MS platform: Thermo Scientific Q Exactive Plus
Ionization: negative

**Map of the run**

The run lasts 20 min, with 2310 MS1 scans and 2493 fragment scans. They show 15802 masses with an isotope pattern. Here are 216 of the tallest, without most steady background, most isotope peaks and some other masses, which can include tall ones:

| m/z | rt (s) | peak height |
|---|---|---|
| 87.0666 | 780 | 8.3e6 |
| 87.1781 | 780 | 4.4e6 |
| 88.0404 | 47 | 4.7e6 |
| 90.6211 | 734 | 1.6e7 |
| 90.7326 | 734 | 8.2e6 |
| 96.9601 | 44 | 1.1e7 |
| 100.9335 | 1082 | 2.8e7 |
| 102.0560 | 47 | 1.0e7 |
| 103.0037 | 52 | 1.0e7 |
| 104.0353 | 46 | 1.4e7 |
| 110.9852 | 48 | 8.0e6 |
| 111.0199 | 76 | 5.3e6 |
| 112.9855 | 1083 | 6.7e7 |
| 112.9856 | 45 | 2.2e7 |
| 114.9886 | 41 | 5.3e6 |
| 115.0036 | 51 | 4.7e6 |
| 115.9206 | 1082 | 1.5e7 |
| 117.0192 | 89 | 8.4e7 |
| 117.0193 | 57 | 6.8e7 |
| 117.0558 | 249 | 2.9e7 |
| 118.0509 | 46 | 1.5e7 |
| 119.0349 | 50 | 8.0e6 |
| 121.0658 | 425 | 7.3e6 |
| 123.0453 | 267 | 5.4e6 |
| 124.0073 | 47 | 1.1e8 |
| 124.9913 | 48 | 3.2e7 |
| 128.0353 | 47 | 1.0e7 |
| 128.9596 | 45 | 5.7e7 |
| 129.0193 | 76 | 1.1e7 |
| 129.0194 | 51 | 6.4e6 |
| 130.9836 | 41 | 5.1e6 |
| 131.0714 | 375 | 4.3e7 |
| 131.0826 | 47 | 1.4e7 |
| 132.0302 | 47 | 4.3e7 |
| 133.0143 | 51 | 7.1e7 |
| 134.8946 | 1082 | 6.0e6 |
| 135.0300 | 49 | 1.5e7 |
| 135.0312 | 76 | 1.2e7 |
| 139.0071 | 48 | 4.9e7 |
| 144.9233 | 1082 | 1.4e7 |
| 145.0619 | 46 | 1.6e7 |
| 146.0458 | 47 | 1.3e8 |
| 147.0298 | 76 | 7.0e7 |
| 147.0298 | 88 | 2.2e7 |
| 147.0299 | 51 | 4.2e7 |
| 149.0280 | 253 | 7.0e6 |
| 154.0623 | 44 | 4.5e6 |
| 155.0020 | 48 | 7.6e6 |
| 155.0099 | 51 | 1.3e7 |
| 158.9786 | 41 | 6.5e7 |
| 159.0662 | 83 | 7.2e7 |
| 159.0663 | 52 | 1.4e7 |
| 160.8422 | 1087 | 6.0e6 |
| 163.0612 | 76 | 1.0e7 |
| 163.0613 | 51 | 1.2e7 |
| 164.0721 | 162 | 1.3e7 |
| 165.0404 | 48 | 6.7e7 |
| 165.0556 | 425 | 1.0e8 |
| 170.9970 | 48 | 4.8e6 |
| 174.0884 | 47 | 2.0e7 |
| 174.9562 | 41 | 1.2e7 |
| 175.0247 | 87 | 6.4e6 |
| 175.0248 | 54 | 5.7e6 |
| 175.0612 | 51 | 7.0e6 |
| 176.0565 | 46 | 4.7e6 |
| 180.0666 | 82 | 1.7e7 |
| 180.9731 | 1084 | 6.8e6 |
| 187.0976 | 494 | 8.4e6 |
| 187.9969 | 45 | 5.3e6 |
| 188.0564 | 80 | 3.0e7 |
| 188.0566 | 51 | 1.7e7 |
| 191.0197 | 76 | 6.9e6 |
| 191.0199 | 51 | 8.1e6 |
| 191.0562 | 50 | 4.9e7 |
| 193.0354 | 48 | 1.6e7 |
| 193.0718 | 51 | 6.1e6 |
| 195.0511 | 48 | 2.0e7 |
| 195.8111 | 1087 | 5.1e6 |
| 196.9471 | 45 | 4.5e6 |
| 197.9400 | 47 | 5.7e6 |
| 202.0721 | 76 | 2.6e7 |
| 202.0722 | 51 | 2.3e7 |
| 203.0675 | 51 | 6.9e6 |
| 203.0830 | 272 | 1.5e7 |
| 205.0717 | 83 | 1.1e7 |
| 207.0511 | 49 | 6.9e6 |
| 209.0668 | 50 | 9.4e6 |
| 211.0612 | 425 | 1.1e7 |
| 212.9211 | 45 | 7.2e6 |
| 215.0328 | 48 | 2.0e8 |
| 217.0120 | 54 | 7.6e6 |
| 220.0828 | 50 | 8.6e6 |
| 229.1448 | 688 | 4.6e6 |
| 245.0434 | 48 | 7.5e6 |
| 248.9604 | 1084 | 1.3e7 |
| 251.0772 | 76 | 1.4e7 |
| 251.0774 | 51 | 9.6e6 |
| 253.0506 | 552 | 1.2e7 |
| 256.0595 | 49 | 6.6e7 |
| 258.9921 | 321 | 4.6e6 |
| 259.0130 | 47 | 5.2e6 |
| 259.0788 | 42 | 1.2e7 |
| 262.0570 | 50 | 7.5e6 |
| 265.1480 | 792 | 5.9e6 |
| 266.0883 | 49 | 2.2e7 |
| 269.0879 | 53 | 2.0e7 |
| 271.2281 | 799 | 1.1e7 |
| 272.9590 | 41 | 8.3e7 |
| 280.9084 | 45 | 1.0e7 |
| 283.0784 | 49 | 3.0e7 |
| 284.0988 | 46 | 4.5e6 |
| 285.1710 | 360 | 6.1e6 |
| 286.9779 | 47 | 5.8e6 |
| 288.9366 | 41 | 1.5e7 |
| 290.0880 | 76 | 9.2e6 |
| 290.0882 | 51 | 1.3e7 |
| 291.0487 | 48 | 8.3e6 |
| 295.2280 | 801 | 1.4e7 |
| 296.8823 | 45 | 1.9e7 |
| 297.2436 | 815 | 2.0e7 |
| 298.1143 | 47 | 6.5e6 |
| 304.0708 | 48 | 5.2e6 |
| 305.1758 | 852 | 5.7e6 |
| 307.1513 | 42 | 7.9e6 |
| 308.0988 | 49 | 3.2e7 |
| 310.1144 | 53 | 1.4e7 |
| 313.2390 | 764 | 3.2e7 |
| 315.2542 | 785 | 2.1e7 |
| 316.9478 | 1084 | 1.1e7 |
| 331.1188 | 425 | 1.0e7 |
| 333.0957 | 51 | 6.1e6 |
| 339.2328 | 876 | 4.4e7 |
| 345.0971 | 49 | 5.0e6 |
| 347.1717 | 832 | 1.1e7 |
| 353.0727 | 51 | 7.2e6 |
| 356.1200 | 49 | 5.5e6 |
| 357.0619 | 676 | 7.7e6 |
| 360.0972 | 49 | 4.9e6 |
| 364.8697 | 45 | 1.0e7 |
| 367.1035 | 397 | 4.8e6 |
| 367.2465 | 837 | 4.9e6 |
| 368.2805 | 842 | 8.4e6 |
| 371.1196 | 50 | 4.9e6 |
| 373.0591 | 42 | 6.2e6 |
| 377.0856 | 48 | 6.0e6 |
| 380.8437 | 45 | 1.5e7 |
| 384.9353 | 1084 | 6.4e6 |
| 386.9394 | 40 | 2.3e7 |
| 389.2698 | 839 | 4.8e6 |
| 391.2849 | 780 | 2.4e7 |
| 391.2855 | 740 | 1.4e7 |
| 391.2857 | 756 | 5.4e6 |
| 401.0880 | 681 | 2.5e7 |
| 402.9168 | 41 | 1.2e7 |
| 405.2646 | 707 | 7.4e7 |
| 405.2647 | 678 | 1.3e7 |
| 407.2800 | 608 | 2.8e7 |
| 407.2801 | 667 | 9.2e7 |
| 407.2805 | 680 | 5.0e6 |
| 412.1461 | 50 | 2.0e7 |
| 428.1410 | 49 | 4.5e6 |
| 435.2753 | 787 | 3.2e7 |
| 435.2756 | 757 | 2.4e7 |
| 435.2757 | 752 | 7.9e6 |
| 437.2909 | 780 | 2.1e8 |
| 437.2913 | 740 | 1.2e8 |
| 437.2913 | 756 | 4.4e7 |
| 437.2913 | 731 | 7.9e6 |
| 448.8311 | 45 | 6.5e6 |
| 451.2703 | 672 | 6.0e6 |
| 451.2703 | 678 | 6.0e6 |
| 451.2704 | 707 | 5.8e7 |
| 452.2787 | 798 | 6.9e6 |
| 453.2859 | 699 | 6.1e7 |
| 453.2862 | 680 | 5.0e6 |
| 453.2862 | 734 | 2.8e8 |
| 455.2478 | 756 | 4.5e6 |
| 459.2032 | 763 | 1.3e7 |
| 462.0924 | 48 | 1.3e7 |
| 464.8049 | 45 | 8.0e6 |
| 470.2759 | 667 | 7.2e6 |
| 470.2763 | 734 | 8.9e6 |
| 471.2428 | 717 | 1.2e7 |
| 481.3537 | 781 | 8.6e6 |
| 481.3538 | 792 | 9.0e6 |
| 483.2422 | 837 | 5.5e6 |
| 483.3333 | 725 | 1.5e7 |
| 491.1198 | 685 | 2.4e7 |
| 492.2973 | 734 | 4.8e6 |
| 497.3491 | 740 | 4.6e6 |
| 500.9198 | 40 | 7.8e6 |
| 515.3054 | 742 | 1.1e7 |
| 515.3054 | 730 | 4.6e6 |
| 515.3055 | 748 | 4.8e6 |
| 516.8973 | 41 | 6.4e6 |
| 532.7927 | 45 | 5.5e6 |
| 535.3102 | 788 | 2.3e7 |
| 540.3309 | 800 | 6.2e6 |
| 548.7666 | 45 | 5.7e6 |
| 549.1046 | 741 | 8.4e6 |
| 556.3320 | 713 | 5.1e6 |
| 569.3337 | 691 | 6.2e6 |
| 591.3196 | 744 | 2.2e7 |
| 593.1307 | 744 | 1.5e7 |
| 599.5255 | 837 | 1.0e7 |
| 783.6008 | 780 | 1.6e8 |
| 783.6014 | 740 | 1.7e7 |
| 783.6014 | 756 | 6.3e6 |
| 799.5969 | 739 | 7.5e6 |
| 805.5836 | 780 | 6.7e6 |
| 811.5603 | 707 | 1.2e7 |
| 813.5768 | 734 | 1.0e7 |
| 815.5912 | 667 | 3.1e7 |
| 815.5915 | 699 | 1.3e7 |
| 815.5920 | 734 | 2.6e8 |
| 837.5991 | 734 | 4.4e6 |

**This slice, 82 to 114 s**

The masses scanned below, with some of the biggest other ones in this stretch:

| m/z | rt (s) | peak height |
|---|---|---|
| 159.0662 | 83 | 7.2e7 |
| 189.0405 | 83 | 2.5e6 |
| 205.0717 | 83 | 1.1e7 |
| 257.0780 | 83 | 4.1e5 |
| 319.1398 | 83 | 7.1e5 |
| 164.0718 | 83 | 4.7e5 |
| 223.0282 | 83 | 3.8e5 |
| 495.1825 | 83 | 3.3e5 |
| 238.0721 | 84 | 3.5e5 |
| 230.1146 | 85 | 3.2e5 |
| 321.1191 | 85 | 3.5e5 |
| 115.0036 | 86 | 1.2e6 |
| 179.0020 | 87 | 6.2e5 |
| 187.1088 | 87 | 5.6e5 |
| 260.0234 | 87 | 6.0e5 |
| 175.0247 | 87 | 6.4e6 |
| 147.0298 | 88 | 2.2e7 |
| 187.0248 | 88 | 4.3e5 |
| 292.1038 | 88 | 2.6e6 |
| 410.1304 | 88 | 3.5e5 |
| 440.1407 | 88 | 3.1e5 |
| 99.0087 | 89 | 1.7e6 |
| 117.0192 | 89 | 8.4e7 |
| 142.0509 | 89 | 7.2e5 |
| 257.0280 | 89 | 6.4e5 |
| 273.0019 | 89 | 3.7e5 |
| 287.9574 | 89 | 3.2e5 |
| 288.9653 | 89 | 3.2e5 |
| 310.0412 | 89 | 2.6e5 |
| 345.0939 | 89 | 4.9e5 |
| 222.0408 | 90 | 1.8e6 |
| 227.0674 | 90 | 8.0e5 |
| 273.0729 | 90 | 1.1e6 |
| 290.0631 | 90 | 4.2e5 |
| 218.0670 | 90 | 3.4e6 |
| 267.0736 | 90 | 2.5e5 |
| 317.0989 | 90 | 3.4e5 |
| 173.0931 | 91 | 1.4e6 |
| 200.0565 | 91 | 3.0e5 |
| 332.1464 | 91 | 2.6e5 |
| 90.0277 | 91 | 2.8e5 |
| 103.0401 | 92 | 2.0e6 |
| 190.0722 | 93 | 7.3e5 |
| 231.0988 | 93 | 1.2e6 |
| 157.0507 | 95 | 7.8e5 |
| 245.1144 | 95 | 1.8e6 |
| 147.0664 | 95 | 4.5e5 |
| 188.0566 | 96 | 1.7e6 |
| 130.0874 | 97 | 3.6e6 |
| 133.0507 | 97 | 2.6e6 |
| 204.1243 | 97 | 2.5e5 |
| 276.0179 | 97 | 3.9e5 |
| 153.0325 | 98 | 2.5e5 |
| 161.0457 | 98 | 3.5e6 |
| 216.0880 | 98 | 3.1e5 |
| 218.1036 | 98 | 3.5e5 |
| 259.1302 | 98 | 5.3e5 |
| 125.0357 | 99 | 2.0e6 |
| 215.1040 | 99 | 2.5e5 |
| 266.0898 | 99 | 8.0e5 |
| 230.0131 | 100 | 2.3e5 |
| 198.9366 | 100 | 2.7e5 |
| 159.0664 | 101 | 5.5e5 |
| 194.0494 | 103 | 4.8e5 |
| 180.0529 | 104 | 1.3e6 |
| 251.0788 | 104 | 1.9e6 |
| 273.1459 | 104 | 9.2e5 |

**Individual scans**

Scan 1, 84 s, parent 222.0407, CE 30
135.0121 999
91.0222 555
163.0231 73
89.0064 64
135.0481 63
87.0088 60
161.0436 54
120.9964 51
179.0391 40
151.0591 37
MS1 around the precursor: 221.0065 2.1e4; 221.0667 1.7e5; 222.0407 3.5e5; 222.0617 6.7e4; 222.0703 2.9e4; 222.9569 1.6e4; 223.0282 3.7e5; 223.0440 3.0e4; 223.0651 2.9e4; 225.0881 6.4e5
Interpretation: Ion formula C10H8NO5-; adduct and structure open. This scan alone may not settle the call.

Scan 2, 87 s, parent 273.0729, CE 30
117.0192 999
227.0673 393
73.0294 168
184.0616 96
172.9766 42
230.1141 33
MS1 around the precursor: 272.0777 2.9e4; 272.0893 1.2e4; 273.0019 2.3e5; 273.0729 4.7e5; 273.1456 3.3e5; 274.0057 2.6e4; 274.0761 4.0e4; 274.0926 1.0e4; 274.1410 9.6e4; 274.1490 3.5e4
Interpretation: Ion formula C10H13N2O7-; adduct and structure open. (p = 0.98).
Assigned peaks: 227.0673 C9H11N2O5- (CH2O2 lost) | 184.0616 C8H10NO4- (C2H3NO3 lost) | 117.0192 C4H5O4- | 73.0294 C3H5O2-

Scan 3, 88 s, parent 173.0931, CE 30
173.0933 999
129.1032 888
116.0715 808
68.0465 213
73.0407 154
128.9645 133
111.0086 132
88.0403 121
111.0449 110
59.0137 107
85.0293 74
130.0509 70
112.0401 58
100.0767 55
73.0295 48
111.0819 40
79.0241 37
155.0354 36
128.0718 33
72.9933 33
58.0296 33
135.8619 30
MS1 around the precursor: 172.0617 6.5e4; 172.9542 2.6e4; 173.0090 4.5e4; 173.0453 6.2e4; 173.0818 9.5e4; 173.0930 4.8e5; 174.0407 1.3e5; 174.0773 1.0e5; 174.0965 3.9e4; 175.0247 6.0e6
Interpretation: [M-H]- of C7H14N2O3; a weak lead is Gly-Val, CC(C)C(NC(=O)CN)C(=O)O or something close to it. (p = 0.52). Class: Carboxylic acids and derivatives.
Assigned peaks: 173.0933 C7H13N2O3- (precursor) | 130.0509 C5H8NO3- (C2H5N lost) | 129.1032 C6H13N2O- (CO2 lost) | 116.0715 C5H10NO2- (C2H3NO lost) | 112.0401 C5H6NO2- (C2H7NO lost) | 111.0449 C6H7O2- (CH6N2O lost) | 100.0767 C5H10NO- (C2H3NO2 lost) | 88.0403 C3H6NO2- (C4H7NO lost) | 85.0293 C4H5O2- (C3H8N2O lost) | 73.0407 C2H5N2O- | 73.0295 C3H5O2- | 59.0137 C2H3O2-

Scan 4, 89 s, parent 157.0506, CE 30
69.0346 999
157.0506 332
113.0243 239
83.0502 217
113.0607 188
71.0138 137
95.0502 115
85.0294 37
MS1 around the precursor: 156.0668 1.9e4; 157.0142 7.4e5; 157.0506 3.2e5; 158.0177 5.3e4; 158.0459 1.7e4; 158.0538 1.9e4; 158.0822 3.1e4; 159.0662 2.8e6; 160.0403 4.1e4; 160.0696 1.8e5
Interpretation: C7H9O4-; most likely C7H10O4 as [M-H]-. No structure assigned. (p = 0.96).
Assigned peaks: 157.0506 C7H9O4- (precursor) | 113.0607 C6H9O2- (CO2 lost) | 113.0243 C5H5O3- (C2H4O lost) | 95.0502 C6H7O- (CH2O3 lost) | 83.0502 C5H7O- (C2H2O3 lost) | 71.0138 C3H3O2- (C4H6O2 lost) | 69.0346 C4H5O- (C3H4O3 lost)

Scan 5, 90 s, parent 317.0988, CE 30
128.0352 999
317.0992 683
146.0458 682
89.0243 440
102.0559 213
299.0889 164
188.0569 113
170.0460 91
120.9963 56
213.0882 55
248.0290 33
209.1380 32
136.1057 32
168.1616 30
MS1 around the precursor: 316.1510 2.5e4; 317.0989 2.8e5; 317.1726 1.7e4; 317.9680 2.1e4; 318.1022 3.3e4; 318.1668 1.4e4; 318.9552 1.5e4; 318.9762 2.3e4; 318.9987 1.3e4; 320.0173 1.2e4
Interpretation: C12H17N2O8-; most likely C12H18N2O8 as [M-H]-. No structure assigned. (p = 0.97). Class: Carboxylic acids and derivatives.
Assigned peaks: 317.0992 C12H17N2O8- (precursor) | 299.0889 C12H15N2O7- (H2O lost) | 213.0882 C9H13N2O4- | 188.0569 C7H10NO5- | 170.0460 C7H8NO4- | 146.0458 C5H8NO4- | 128.0352 C5H6NO3- | 102.0559 C4H8NO2- | 89.0243 C3H5O3-
Candidates for C12H18N2O8 [M-H]-, with the chance of each: 14% CC(=O)NC(CCC(=O)NC(CCC(=O)O)C(=O)O)C(=O)O (in silico) | 9% CC(=O)NC(CCC(=O)O)C(=O)NC(CCC(=O)O)C(=O)O | 77% not listed

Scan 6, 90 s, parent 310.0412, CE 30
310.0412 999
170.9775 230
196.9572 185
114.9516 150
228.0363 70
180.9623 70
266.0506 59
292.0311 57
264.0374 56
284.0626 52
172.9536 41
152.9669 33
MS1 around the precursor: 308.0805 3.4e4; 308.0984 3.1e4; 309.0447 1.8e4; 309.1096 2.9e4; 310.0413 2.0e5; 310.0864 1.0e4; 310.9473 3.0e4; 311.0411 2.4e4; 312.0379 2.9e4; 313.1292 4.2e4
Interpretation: Reads as inorganic or metal-containing ion. (p = 0.80)

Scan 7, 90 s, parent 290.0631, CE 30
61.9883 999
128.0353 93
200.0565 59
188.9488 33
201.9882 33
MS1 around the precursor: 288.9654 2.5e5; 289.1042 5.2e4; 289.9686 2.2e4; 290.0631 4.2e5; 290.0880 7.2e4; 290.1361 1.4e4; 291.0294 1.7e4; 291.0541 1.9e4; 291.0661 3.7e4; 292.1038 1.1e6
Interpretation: Comes out with scan 2, and together they fit one molecule, C9H12N2O5, as [M+HCOO]- there and [M+NO3]- here. Going by this scan only: Tentative formulas, best first: C9H12N3O8- 0.91. Assuming C9H12N3O8-: assigned product ions: 200.0565 C8H10NO5-, 128.0353 C5H6NO3-.

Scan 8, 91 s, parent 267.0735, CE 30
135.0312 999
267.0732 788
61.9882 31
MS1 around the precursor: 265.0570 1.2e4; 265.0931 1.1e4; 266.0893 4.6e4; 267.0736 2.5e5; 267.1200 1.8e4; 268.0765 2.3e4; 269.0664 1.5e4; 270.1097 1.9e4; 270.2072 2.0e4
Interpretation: Ion formula C10H11N4O5-; adduct and structure open. (p = 0.92).
Assigned peaks: 267.0732 C10H11N4O5- (precursor) | 135.0312 C5H3N4O-

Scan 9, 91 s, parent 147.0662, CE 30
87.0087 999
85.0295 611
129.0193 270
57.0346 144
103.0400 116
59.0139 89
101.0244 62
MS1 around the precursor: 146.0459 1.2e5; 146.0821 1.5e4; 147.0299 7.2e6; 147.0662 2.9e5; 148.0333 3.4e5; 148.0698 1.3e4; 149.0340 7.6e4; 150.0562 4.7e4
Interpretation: Ion formula C6H11O4-; adduct and structure open. (p = 1.00).
Assigned peaks: 103.0400 C4H7O3- (C2H4O lost) | 101.0244 C4H5O3- (C2H6O lost) | 87.0087 C3H3O3- (C3H8O lost) | 85.0295 C4H5O2- (C2H6O2 lost) | 59.0139 C2H3O2- (C4H8O2 lost) | 57.0346 C3H5O- (C3H6O3 lost)

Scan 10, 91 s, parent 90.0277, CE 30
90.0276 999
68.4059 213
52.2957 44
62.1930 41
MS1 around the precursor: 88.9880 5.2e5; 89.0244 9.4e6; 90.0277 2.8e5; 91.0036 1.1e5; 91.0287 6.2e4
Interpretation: Tentative composition C3H5O3-. What was isolated is the M+1 isotope of that ion.

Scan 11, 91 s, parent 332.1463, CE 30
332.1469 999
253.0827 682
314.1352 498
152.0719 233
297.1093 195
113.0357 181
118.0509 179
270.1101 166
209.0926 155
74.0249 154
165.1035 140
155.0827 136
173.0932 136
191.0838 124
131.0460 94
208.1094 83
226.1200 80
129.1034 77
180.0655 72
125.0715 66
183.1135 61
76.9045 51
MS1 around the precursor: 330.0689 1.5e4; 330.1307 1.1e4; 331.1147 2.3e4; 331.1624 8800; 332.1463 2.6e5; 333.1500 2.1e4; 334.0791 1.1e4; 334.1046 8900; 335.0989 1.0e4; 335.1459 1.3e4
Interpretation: [M-H]- of C13H23N3O7; a weak lead is Asp-Val-Thr, CC(C)C(NC(=O)C(N)CC(=O)O)C(=O)NC(C(=O)O)C(C)O or something close to it. (p = 0.64). Class: Polypeptides.
Assigned peaks: 332.1469 C13H22N3O7- (precursor) | 314.1352 C13H20N3O6- (H2O lost) | 297.1093 C13H17N2O6- (H2O + NH3 lost) | 270.1101 C11H16N3O5- (C2H6O2 lost) | 253.0827 C11H13N2O5- | 226.1200 C10H16N3O3- | 209.0926 C10H13N2O3- | 208.1094 C10H14N3O2- | 183.1135 C9H15N2O2- | 173.0932 C7H13N2O3- | 165.1035 C9H13N2O- | 155.0827 C7H11N2O2- | 152.0719 C8H10NO2- | 131.0460 C4H7N2O3- | 129.1034 C6H13N2O- | 125.0715 C6H9N2O- | 118.0509 C4H8NO3- | 113.0357 C4H5N2O2- | 74.0249 C2H4NO2-

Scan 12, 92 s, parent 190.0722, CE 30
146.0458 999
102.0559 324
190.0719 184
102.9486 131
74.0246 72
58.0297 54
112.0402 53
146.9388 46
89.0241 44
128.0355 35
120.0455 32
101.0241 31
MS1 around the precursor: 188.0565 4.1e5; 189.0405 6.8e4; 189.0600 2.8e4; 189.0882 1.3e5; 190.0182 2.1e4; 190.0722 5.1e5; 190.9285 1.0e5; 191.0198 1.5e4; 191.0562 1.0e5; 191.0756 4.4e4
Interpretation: Ion formula C7H12NO5-; adduct and structure open. (p = 1.00).
Assigned peaks: 190.0719 C7H12NO5- (precursor) | 146.0458 C5H8NO4- (C2H4O lost) | 112.0402 C5H6NO2- (C2H6O3 lost) | 102.0559 C4H8NO2- (C3H4O3 lost) | 89.0241 C3H5O3- | 74.0246 C2H4NO2- | 58.0297 C2H4NO-

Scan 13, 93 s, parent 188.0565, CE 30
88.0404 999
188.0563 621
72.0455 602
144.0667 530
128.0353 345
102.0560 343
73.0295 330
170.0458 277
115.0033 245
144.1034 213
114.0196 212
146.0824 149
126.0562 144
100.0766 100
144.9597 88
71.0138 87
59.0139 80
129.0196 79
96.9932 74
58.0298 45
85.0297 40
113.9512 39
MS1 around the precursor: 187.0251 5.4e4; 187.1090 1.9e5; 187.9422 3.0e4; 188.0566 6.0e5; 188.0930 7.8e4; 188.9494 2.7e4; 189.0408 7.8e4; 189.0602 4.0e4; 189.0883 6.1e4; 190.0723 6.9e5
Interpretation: Ion formula C7H10NO5-; adduct and structure open. (p = 1.00).
Assigned peaks: 188.0563 C7H10NO5- (precursor) | 170.0458 C7H8NO4- (H2O lost) | 144.0667 C6H10NO3- (CO2 lost) | 129.0196 C5H5O4- (C2H5NO lost) | 128.0353 C5H6NO3- (C2H4O2 lost) | 126.0562 C6H8NO2- (CH2O3 lost) | 115.0033 C4H3O4- (C3H7NO lost) | 114.0196 C4H4NO3- (C3H6O2 lost) | 102.0560 C4H8NO2- (C3H2O3 lost) | 100.0766 C5H10NO- (C2O4 lost) | 96.9932 C4HO3- (C3H9NO2 lost) | 88.0404 C3H6NO2- | 85.0297 C4H5O2- | 73.0295 C3H5O2- | 72.0455 C3H6NO- | 71.0138 C3H3O2- | 59.0139 C2H3O2- | 58.0298 C2H4NO-

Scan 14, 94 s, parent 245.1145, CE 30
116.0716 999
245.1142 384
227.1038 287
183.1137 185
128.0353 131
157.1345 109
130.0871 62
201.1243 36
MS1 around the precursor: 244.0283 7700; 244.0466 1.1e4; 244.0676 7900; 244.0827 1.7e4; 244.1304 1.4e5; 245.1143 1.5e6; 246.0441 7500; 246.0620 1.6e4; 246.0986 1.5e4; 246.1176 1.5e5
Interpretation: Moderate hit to Val-Glu, O=C(O)C(CCC(=O)O)NC(=O)C(N)C(C)C; C10H18N2O5 as [M-H]-. The formula is firmer than the structure. (Carboxylic acids and derivatives).
Assigned peaks: 245.1142 C10H17N2O5- (precursor) | 227.1038 C10H15N2O4- (H2O lost) | 201.1243 C9H17N2O3- (CO2 lost) | 183.1137 C9H15N2O2- (CH2O3 lost) | 157.1345 C8H17N2O- (C2O4 lost) | 128.0353 C5H6NO3- | 116.0716 C5H10NO2-

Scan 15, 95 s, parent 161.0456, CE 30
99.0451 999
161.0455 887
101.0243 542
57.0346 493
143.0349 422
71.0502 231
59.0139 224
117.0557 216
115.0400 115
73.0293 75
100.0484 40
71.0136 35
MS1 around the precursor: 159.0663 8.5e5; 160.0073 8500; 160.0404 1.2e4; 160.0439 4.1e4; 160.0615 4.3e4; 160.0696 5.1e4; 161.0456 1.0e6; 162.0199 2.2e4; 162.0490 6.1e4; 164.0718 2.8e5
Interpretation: Ion formula C6H9O5-; adduct and structure open. (p = 1.00). Class: Fatty Acyls.
Assigned peaks: 161.0455 C6H9O5- (precursor) | 143.0349 C6H7O4- (H2O lost) | 117.0557 C5H9O3- (CO2 lost) | 115.0400 C5H7O3- (CH2O2 lost) | 101.0243 C4H5O3- (C2H4O2 lost) | 99.0451 C5H7O2- (CH2O3 lost) | 73.0293 C3H5O2- (C3H4O3 lost) | 71.0502 C4H7O- (C2H2O4 lost) | 59.0139 C2H3O2- | 57.0346 C3H5O-

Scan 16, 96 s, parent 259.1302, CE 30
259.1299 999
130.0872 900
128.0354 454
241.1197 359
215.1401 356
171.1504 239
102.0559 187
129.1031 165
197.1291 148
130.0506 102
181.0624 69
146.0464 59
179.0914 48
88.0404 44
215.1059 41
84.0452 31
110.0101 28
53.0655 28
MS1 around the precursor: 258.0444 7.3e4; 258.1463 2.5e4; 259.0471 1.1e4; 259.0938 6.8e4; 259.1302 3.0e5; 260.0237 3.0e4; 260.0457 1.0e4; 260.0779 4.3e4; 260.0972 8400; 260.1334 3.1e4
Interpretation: Ion formula C11H19N2O5-; adduct and structure open. (p = 1.00). Class: Carboxylic acids and derivatives.
Assigned peaks: 259.1299 C11H19N2O5- (precursor) | 241.1197 C11H17N2O4- (H2O lost) | 215.1401 C10H19N2O3- (CO2 lost) | 197.1291 C10H17N2O2- (CH2O3 lost) | 181.0624 C8H9N2O3- | 171.1504 C9H19N2O- (C2O4 lost) | 146.0464 C5H8NO4- | 130.0872 C6H12NO2- | 130.0506 C5H8NO3- | 129.1031 C6H13N2O- | 128.0354 C5H6NO3- | 102.0559 C4H8NO2- | 88.0404 C3H6NO2-

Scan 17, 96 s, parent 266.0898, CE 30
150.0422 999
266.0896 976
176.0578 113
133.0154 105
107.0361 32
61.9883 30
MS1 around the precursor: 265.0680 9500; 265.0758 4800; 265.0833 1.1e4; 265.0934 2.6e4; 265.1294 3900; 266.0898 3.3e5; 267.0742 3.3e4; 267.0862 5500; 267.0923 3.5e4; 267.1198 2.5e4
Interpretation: Neutral formula C10H13N5O4 ([M-H]-); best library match 2'-Deoxyguanosine, SMILES N=c1nc(O)c2ncn(C3CC(O)C(CO)O3)c2[nH]1.
Assigned peaks: 266.0896 C10H12N5O4- (precursor) | 176.0578 C7H6N5O- (C3H6O3 lost) | 150.0422 C5H4N5O- (piece *n1cnc2c(O)nc(=N)[nH]c21) | 107.0361 C4H3N4-

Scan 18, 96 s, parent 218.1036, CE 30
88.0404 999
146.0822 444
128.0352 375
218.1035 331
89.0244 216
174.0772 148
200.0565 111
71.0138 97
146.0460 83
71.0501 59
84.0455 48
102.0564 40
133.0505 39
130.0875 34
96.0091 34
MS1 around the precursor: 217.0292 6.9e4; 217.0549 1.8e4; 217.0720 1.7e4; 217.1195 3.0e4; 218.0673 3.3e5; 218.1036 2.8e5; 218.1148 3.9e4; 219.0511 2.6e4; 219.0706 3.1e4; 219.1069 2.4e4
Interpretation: Tentatively pantothenic acid, CC(C)(CO)C(O)C(=O)NCCC(=O)O (C9H17NO5, [M-H]-). (p = 0.58) Class: Organooxygen compounds. The spectrum may be mixed.
Assigned peaks: 218.1035 C9H16NO5- (precursor) | 174.0772 C7H12NO4- (C2H4O lost) | 146.0822 C6H12NO3- (C3H4O2 lost) | 146.0460 C5H8NO4- (C4H8O lost) | 128.0352 C5H6NO3- (C4H10O2 lost) | 102.0564 C4H8NO2- | 89.0244 C3H5O3- | 88.0404 C3H6NO2- | 84.0455 C4H6NO- | 71.0501 C4H7O- | 71.0138 C3H3O2-
Candidates for C9H17NO5 [M-H]-, with the chance of each: 58% pantothenic acid, CC(C)(CO)C(O)C(=O)NCCC(=O)O | 42% not listed

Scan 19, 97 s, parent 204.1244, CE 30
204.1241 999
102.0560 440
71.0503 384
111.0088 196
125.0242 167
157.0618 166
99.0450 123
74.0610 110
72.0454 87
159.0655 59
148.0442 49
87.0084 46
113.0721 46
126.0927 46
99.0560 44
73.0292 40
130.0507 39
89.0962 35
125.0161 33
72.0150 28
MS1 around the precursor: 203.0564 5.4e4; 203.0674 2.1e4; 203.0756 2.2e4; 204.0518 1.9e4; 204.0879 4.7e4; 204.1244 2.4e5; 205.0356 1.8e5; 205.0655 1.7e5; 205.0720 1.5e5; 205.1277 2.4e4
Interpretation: C9H18NO4-; most likely C9H19NO4 as [M-H]-. No structure assigned. (p = 0.92).
Assigned peaks: 204.1241 C9H18NO4- (precursor) | 159.0655 C7H11O4- (C2H7N lost) | 130.0507 C5H8NO3- (C4H10O lost) | 126.0927 C7H12NO- (C2H6O3 lost) | 111.0088 C5H3O3- | 102.0560 C4H8NO2- | 99.0450 C5H7O2- | 89.0962 C5H13O- | 87.0084 C3H3O3- | 74.0610 C3H8NO- | 73.0292 C3H5O2- | 72.0454 C3H6NO- | 71.0503 C4H7O-

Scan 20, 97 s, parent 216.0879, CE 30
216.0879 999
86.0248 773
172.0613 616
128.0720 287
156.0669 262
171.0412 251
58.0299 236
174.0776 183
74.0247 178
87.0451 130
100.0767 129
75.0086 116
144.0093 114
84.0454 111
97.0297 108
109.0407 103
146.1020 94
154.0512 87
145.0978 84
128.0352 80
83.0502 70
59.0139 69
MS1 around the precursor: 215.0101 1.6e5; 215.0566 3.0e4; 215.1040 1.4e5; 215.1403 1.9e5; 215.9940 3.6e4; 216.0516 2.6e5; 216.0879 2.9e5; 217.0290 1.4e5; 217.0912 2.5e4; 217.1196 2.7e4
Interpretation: Ion formula C9H14NO5-; adduct and structure open. (p = 1.00).
Assigned peaks: 216.0879 C9H14NO5- (precursor) | 174.0776 C7H12NO4- (C2H2O lost) | 172.0613 C7H10NO4- (C2H4O lost) | 156.0669 C7H10NO3- (C2H4O2 lost) | 154.0512 C7H8NO3- (C2H6O2 lost) | 128.0720 C6H10NO2- (C3H4O3 lost) | 128.0352 C5H6NO3- (C4H8O2 lost) | 100.0767 C5H10NO- | 97.0297 C5H5O2- | 87.0451 C4H7O2- | 86.0248 C3H4NO2- | 84.0454 C4H6NO- | 83.0502 C5H7O- | 75.0086 C2H3O3- | 74.0247 C2H4NO2- | 59.0139 C2H3O2- | 58.0299 C2H4NO-

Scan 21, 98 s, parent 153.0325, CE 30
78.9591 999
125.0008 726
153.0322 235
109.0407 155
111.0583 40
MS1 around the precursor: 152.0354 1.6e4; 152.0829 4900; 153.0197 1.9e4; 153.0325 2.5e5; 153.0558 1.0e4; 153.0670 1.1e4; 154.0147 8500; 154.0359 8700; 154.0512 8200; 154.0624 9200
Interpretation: C4H10O4P-; most likely C4H11O4P as [M-H]-. No structure assigned. (p = 0.91).
Assigned peaks: 153.0322 C4H10O4P- (precursor) | 125.0008 C2H6O4P- (C2H4 lost) | 78.9591 O3P- (C4H10O lost)
Candidates for C4H11O4P [M-H]-, with the chance of each: 19% Diethyl hydrogen phosphate, CCOP(=O)(O)OCC | 81% not listed

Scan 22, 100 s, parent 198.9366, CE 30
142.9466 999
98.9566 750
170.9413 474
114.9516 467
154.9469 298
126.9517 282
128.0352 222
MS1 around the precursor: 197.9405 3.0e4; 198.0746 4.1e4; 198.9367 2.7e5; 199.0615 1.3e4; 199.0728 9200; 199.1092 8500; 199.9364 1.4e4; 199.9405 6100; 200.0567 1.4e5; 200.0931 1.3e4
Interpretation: Reads as inorganic or metal-containing ion. (p = 0.80)

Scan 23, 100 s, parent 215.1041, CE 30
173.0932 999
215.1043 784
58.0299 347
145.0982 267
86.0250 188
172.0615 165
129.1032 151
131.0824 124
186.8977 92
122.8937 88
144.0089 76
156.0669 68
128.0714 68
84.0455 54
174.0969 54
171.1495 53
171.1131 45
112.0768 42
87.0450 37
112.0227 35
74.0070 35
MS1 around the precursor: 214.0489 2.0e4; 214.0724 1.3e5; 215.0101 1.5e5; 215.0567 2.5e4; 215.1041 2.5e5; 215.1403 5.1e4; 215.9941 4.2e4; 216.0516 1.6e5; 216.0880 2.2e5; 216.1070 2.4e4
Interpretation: Best structure, with high confidence: 2,5-Bis(acetylamino)pentanoic acid, CC(=O)NCCCC(NC(C)=O)C(=O)O (C9H16N2O4, [M-H]-). (p = 0.93). Class: Carboxylic acids and derivatives.
Assigned peaks: 215.1043 C9H15N2O4- (precursor) | 173.0932 C7H13N2O3- (C2H2O lost) | 172.0615 C7H10NO4- (C2H5N lost) | 171.1131 C8H15N2O2- (CO2 lost) | 156.0669 C7H10NO3- (C2H5NO lost) | 145.0982 C6H13N2O2- (C3H2O2 lost) | 131.0824 C5H11N2O2- (C4H4O2 lost) | 129.1032 C6H13N2O- (C3H2O3 lost) | 128.0714 C6H10NO2- (C3H5NO2 lost) | 112.0768 C6H10NO- | 86.0250 C3H4NO2- | 84.0455 C4H6NO- (piece *CCNC(C)=O) | 58.0299 C2H4NO-
Candidates for C9H16N2O4 [M-H]-, with the chance of each: 93% 2,5-Bis(acetylamino)pentanoic acid, CC(=O)NCCCC(NC(C)=O)C(=O)O | 7% not listed

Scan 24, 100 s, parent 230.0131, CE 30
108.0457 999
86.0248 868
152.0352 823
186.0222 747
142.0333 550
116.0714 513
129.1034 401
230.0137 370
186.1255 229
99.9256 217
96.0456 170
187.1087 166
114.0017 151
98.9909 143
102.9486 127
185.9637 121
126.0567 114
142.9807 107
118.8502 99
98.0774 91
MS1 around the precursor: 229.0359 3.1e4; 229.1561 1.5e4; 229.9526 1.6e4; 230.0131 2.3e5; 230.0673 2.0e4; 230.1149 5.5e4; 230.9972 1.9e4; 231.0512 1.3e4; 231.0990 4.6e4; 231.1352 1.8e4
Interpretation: C8H8NO5S-; most likely C8H9NO5S as [M-H]-. No structure assigned. (p = 0.97). Class: Carboxylic acids and derivatives.
Assigned peaks: 230.0137 C8H8NO5S- (precursor) | 186.0222 C7H8NO3S- (CO2 lost) | 152.0352 C7H6NO3- (CH2O2S lost) | 142.9807 C5H3O3S- (C3H5NO2 lost) | 142.0333 C6H8NOS- (C2O4 lost) | 126.0567 C6H8NO2- | 114.0017 C4H4NOS- | 108.0457 C6H6NO- | 98.9909 C4H3OS- | 96.0456 C5H6NO- | 86.0248 C3H4NO2-
Candidates for C8H9NO5S [M-H]-, with the chance of each: 11% O=C(O)C1CSC2(C(=O)O)CCC(=O)N12 | 89% not listed

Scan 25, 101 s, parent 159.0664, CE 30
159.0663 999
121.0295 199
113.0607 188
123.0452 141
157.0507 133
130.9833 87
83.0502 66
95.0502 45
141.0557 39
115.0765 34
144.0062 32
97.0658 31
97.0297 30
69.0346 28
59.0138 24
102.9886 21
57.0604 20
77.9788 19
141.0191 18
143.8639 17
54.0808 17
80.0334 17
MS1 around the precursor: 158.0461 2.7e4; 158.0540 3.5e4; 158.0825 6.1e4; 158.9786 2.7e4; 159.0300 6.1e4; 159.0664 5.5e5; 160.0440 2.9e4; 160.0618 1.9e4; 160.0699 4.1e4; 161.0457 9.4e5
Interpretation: Ion formula C7H11O4-; adduct and structure open. (p = 1.00).
Assigned peaks: 159.0663 C7H11O4- (precursor) | 141.0557 C7H9O3- (H2O lost) | 123.0452 C7H7O2- (2 H2O lost) | 115.0765 C6H11O2- (CO2 lost) | 113.0607 C6H9O2- (CH2O2 lost) | 97.0658 C6H9O- (CH2O3 lost) | 97.0297 C5H5O2- (C2H6O2 lost) | 95.0502 C6H7O- (CH2O2 + H2O lost) | 83.0502 C5H7O- (C2H4O3 lost) | 69.0346 C4H5O- (C3H6O3 lost) | 59.0138 C2H3O2-

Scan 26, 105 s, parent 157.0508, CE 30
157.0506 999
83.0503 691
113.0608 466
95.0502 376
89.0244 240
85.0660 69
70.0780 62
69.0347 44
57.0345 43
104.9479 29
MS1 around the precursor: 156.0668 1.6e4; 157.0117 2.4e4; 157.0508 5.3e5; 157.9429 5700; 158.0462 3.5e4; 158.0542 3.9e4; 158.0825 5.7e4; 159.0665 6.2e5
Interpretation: C7H9O4-; most likely C7H10O4 as [M-H]-. No structure assigned. (p = 0.98).
Assigned peaks: 157.0506 C7H9O4- (precursor) | 113.0608 C6H9O2- (CO2 lost) | 95.0502 C6H7O- (CH2O3 lost) | 89.0244 C3H5O3- (C4H4O lost) | 85.0660 C5H9O- (C2O3 lost) | 83.0503 C5H7O- (C2H2O3 lost) | 69.0347 C4H5O- (C3H4O3 lost) | 57.0345 C3H5O-

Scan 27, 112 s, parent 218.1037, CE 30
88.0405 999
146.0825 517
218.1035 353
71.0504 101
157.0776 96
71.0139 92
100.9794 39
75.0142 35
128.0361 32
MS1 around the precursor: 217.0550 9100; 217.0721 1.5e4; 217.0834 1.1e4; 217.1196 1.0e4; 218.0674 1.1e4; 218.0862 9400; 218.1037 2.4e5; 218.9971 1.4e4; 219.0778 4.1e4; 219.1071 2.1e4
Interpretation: Best structure, with high confidence: pantothenic acid, CC(C)(CO)C(O)C(=O)NCCC(=O)O (C9H17NO5, [M-H]-). (p = 0.97). Class: Organooxygen compounds.
Assigned peaks: 218.1035 C9H16NO5- (precursor) | 146.0825 C6H12NO3- (piece *NC(=O)C(O)C(C)(C)CO) | 88.0405 C3H6NO2- | 71.0504 C4H7O- (piece *C(C)(C)CO) | 71.0139 C3H3O2-
Candidates for C9H17NO5 [M-H]-, with the chance of each: 97% pantothenic acid, CC(C)(CO)C(O)C(=O)NCCC(=O)O | 3% not listed

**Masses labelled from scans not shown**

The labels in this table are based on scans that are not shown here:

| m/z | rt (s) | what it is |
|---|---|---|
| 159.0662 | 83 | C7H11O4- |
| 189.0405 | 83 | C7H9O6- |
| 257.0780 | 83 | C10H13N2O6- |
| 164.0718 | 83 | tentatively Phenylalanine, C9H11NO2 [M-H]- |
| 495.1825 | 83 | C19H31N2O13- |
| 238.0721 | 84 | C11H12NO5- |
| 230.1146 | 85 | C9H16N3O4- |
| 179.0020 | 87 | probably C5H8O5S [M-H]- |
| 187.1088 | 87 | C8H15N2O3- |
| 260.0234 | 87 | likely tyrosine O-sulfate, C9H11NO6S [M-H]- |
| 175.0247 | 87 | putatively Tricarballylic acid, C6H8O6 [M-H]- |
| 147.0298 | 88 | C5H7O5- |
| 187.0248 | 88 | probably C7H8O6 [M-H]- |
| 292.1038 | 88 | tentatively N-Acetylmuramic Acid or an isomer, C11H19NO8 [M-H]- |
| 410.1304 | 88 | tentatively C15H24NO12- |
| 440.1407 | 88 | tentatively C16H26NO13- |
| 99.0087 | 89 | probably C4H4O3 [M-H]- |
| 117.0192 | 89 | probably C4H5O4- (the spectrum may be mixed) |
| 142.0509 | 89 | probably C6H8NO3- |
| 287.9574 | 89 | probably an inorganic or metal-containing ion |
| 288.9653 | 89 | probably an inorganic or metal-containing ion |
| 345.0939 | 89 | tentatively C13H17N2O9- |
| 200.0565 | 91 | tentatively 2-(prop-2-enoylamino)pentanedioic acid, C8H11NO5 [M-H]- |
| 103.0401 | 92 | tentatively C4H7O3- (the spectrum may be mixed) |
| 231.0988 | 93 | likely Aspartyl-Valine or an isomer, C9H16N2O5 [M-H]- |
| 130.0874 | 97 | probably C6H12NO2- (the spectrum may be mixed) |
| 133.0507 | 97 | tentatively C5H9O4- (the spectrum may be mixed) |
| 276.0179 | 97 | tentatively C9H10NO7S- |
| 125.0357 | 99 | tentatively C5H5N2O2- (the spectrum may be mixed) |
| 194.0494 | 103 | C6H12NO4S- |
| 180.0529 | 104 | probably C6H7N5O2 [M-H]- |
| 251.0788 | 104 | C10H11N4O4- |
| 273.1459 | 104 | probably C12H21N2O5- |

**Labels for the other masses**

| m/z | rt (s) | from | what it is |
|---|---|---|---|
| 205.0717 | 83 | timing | probably [M+HCOO]- of the molecule that gives 159.0662 (C7H12O4) |
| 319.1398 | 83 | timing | probably [2M-H]- of the molecule that gives 159.0662 (C7H12O4) |
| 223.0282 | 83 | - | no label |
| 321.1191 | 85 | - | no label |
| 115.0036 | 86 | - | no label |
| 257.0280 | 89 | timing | probably [M-H+CH3COONa]- of the molecule that gives 175.0247 (putatively Tricarballylic acid) |
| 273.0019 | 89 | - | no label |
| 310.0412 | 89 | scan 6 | probably an inorganic or metal-containing ion |
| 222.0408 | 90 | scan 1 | probably C10H8NO5- |
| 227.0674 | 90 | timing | probably [M-H]- of the molecule that gives 273.0729 (C9H12N2O5) |
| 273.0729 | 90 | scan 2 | C10H13N2O7-, which with 227.0674 and 290.0631 fits [M+HCOO]- of C9H12N2O5 |
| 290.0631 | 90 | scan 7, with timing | probably [M+NO3]- of the molecule that gives 273.0729 (C9H12N2O5) |
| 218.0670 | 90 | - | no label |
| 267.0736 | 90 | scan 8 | C10H11N4O5- |
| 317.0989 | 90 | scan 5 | probably C12H18N2O8 [M-H]- |
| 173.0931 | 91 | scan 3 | tentatively Gly-Val or an isomer, C7H14N2O3 [M-H]- |
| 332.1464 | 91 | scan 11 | tentatively Asp-Val-Thr or an isomer, C13H23N3O7 [M-H]- |
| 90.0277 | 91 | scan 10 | perhaps an isotope peak of C3H5O3- |
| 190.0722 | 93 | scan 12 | C7H12NO5- |
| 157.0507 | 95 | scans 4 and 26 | probably C7H10O4 [M-H]- |
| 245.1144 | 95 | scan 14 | tentatively Val-Glu or an isomer, C10H18N2O5 [M-H]- |
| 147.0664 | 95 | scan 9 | C6H11O4- |
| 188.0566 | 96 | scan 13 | C7H10NO5- |
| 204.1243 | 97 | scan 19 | probably C9H19NO4 [M-H]- |
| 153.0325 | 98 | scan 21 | probably C4H11O4P [M-H]- |
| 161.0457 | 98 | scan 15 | C6H9O5- |
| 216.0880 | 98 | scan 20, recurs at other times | C9H14NO5- (perhaps background, or a peak's tail) |
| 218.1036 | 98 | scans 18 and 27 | pantothenic acid, C9H17NO5 [M-H]- |
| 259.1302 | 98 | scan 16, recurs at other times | C11H19N2O5- (perhaps background, or a peak's tail) |
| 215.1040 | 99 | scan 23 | 2,5-Bis(acetylamino)pentanoic acid, C9H16N2O4 [M-H]- |
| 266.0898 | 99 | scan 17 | putatively 2'-Deoxyguanosine, C10H13N5O4 [M-H]- |
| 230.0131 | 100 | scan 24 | probably C8H9NO5S [M-H]- |
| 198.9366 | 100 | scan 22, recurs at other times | probably an inorganic or metal-containing ion (perhaps background, or a peak's tail) |
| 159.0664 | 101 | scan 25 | C7H11O4- |

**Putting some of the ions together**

- At 83 s, 3 masses probably come from one molecule, C7H12O4: 159.0662 [M-H]-, 205.0717 [M+HCOO]- and 319.1398 [2M-H]-.
- At 87 s, 2 masses probably come from one molecule, putatively Tricarballylic acid (C6H8O6): 175.0247 [M-H]- and 257.0280 [M-H+CH3COONa]-.
- At 90 s, 3 masses probably come from one molecule, C9H12N2O5: 273.0729 [M+HCOO]-, 227.0674 [M-H]- and 290.0631 [M+NO3]-.